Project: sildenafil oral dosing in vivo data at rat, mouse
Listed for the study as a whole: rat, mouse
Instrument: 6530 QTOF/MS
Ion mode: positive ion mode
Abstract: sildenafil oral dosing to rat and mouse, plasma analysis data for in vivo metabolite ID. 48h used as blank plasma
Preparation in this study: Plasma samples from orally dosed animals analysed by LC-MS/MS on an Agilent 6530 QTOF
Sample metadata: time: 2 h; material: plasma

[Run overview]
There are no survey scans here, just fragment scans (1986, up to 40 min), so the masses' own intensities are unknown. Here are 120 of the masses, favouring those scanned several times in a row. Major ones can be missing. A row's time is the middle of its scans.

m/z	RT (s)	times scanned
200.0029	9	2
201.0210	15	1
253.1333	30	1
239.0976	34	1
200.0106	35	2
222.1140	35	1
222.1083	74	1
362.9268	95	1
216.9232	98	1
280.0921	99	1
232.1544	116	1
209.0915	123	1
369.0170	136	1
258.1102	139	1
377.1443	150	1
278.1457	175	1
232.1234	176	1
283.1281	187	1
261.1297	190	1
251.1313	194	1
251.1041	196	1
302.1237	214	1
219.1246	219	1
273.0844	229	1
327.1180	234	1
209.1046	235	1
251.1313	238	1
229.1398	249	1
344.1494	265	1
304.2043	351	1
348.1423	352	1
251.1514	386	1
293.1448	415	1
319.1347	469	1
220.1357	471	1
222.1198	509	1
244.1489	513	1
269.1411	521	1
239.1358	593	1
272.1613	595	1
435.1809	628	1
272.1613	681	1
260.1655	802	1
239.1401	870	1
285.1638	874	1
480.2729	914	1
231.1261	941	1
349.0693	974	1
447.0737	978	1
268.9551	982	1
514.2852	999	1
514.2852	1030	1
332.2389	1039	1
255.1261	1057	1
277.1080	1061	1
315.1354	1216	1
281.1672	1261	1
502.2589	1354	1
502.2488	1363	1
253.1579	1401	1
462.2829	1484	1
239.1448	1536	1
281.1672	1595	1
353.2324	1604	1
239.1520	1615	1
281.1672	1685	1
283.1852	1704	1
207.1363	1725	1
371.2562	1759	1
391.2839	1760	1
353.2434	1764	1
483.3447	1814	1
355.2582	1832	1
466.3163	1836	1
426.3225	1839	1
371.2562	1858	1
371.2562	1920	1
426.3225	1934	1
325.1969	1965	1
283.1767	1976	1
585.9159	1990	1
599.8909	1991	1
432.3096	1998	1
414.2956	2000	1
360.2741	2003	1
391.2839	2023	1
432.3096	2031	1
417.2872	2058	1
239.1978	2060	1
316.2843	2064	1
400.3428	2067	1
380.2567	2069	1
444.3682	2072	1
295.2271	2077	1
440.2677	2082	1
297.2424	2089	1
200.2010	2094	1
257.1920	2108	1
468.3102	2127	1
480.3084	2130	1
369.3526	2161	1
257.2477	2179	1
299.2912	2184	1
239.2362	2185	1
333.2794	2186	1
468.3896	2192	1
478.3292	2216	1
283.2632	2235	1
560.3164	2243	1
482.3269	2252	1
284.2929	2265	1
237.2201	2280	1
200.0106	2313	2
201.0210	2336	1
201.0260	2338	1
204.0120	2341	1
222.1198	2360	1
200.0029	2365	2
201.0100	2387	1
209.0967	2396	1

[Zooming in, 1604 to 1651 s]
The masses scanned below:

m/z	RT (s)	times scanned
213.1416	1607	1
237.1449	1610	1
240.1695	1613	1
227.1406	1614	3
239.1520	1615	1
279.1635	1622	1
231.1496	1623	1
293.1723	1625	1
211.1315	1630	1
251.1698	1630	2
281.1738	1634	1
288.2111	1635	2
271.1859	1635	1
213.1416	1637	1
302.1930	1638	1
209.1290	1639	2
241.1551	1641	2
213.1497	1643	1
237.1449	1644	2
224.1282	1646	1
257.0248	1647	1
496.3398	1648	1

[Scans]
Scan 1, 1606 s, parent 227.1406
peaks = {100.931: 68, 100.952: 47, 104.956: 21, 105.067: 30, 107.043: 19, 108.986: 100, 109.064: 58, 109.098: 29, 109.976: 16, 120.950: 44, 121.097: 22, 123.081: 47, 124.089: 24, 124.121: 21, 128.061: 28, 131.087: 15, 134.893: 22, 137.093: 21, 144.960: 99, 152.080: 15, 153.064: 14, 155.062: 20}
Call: Fragments with one fitting formula: 121.097 C4H13N2O2+.

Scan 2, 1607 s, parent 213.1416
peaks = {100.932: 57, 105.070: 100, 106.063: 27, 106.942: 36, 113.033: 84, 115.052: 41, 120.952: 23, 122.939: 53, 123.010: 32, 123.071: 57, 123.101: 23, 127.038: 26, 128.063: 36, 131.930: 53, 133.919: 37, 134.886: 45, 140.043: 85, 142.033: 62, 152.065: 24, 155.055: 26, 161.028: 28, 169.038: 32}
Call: Unassigned.

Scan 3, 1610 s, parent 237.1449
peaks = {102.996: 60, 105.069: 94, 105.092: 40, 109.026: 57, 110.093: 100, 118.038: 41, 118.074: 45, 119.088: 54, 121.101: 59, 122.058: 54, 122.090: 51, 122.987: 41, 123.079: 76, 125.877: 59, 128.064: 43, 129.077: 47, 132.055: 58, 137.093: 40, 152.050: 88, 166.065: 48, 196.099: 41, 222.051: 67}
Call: Fragments with one fitting formula: 132.055 C7H6N3+.

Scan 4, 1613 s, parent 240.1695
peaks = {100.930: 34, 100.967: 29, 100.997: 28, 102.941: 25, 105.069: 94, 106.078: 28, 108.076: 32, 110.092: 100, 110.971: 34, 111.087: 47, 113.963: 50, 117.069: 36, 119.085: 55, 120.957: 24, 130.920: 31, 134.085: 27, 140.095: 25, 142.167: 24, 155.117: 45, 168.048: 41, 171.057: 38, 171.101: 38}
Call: No annotation.

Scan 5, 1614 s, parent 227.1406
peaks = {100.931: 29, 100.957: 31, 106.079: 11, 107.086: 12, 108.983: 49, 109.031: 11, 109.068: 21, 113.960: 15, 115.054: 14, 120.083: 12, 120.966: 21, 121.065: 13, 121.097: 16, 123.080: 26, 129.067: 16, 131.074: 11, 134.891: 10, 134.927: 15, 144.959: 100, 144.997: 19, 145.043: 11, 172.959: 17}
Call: Fragments with one fitting formula: 121.097 C4H13N2O2+, 121.065 C8H9O+, 107.086 C8H11+.

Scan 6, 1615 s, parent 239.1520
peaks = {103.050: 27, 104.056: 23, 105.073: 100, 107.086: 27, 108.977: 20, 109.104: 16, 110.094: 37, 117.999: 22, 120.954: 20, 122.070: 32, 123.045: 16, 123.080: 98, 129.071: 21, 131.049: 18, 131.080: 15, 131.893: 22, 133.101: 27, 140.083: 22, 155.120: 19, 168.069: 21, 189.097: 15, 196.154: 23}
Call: Fragments with one fitting formula: 107.086 C8H11+.

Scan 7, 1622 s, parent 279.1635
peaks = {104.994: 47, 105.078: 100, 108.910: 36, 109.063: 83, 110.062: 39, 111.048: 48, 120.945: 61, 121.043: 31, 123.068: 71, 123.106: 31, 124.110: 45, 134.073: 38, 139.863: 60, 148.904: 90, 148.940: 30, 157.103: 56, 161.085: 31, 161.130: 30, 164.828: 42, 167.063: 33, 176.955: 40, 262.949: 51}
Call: Unknown.

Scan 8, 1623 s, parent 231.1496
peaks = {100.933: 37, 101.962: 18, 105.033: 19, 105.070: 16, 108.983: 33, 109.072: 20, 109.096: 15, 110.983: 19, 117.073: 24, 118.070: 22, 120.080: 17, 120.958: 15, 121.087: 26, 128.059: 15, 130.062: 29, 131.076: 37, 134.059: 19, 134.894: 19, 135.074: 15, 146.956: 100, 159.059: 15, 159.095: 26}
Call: Fragments with one fitting formula: 105.070 C8H9+.

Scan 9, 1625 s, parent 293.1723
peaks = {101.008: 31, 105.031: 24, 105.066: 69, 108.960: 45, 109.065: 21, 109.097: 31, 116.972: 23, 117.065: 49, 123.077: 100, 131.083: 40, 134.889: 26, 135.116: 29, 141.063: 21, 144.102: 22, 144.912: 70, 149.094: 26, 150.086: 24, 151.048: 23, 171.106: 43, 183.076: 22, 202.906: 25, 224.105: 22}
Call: Fragments with one fitting formula: 144.102 C7H14NO2+, 109.065 C7H9O+, 105.066 C3H9N2O2+.

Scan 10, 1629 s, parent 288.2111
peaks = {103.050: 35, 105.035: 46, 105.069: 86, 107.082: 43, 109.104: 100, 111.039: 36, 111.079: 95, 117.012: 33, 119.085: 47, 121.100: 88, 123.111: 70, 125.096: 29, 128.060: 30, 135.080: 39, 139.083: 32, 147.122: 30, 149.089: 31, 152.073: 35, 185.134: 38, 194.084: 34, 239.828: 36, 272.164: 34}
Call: Fragments with one fitting formula: 125.096 C8H13O+.

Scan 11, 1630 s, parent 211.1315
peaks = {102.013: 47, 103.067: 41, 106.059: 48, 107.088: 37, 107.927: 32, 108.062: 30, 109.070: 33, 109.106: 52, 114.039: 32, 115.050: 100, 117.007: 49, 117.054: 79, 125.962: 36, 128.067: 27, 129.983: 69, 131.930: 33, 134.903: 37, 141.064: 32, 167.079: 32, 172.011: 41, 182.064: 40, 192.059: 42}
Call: Fragments with one fitting formula: 117.054 C5H9O3+.

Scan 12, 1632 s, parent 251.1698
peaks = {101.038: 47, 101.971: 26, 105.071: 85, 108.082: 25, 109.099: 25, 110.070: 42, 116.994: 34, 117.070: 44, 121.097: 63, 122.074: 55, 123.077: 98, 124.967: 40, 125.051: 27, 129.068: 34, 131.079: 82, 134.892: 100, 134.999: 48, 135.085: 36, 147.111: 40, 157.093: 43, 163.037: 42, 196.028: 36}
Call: Fragments with one fitting formula: 121.097 C4H13N2O2+.

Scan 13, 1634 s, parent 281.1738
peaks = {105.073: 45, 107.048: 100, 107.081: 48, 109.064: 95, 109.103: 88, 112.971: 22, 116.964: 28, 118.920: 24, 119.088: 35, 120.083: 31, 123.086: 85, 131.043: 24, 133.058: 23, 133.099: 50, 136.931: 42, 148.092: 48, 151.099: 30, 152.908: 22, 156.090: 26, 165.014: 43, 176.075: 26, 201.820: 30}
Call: Ion formula probably C16H25O4+. A better scan would help confirm this. Much of the strong signal is not assigned to this ion.

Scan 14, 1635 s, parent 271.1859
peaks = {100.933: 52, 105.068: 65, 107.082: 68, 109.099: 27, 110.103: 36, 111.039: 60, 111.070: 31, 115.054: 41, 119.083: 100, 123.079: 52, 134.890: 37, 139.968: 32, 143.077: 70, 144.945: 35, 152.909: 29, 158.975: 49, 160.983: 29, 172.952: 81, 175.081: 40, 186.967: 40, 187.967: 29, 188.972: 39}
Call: Fragments with one fitting formula: 107.082 C3H11N2O2+.

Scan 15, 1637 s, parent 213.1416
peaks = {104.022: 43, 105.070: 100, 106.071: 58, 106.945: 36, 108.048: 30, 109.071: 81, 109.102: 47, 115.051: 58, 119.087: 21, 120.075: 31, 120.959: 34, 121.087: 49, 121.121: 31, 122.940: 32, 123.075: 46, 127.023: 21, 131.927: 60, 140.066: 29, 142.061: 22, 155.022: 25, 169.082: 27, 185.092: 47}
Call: Unassigned.

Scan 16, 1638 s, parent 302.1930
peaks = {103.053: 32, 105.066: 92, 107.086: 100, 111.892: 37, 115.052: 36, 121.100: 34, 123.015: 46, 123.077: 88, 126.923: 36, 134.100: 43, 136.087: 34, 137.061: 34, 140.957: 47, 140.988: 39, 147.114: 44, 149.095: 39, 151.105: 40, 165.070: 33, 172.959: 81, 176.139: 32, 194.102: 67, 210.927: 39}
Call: Fragments with one fitting formula: 136.087 C7H10N3+, 107.086 C8H11+.

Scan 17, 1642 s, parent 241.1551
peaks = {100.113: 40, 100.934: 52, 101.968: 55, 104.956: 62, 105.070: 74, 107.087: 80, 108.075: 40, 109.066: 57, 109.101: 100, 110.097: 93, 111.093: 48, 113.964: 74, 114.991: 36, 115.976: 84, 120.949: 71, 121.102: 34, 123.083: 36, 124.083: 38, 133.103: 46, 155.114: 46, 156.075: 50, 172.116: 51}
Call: Ion formula probably C12H21N2O3+. A better scan would help confirm this. Much of the strong signal is not assigned to this ion.

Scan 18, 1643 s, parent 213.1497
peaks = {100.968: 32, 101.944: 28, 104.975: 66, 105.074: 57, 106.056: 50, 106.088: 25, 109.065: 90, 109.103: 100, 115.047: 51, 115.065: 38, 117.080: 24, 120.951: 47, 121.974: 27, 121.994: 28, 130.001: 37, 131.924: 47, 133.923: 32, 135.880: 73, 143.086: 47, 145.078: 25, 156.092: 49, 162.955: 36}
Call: Fragments with one fitting formula: 109.065 C7H9O+.

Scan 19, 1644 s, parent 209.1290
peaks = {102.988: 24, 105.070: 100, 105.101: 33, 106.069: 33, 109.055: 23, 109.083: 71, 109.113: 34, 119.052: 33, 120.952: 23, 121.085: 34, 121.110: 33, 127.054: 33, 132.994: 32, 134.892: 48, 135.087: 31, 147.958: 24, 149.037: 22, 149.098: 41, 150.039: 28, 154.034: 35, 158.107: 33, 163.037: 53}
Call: Ion formula probably C11H17N2O2+. A better scan would help confirm this. Much of the strong signal is not assigned to this ion.

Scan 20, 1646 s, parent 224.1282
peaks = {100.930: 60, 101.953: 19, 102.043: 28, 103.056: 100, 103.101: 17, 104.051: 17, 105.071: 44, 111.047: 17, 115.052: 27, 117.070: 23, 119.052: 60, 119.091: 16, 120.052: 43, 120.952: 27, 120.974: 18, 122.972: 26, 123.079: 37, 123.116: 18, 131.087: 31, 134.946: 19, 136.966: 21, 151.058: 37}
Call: Ion formula probably C12H18NO3+. Much of the strong signal is not assigned to this ion.

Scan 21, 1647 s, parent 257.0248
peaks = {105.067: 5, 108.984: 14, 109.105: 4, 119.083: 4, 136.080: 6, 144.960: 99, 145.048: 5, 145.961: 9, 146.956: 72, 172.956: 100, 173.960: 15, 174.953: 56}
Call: Reads as inorganic or metal-containing ion.

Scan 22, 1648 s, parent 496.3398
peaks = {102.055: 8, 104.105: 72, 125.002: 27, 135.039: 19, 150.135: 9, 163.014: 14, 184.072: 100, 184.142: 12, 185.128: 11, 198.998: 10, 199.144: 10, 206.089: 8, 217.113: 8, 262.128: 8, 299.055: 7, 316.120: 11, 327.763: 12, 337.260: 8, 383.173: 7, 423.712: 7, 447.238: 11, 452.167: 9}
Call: The ion is C24H51NO7P+. Much of the strong signal is not assigned to this ion.

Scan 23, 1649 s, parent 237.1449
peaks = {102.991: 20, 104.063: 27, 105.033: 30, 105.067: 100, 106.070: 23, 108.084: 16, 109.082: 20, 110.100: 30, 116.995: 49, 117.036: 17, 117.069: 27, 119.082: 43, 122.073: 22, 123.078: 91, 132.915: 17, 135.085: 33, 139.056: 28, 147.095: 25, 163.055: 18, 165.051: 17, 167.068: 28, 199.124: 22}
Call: Fragments with one fitting formula: 119.082 C4H11N2O2+.

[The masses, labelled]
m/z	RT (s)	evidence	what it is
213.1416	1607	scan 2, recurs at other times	no label (perhaps background, or a peak's tail)
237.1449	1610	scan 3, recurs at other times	no label (perhaps background, or a peak's tail)
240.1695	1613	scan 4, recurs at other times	no label (perhaps background, or a peak's tail)
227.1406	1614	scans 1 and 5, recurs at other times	no label (perhaps background, or a peak's tail)
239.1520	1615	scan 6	no label
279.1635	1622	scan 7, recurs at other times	no label (perhaps background, or a peak's tail)
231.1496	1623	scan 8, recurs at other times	no label (perhaps background, or a peak's tail)
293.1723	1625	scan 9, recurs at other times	no label (perhaps background, or a peak's tail)
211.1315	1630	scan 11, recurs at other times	no label (perhaps background, or a peak's tail)
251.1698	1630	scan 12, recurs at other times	no label (perhaps background, or a peak's tail)
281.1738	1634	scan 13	tentatively C16H25O4+ (the spectrum may be mixed)
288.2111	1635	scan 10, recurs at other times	no label (perhaps background, or a peak's tail)
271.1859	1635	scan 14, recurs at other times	no label (perhaps background, or a peak's tail)
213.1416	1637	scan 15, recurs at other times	no label (perhaps background, or a peak's tail)
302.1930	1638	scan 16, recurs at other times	no label (perhaps background, or a peak's tail)
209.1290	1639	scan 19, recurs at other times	tentatively C11H17N2O2+ (the spectrum may be mixed) (perhaps background, or a peak's tail)
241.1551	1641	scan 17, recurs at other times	tentatively C12H21N2O3+ (the spectrum may be mixed) (perhaps background, or a peak's tail)
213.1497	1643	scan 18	no label
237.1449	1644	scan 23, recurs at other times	no label (perhaps background, or a peak's tail)
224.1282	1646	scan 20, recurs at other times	tentatively C12H18NO3+ (the spectrum may be mixed) (perhaps background, or a peak's tail)
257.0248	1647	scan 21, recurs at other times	probably an inorganic or metal-containing ion (perhaps background, or a peak's tail)
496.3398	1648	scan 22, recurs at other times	probably C24H51NO7P+ (the spectrum may be mixed) (perhaps background, or a peak's tail)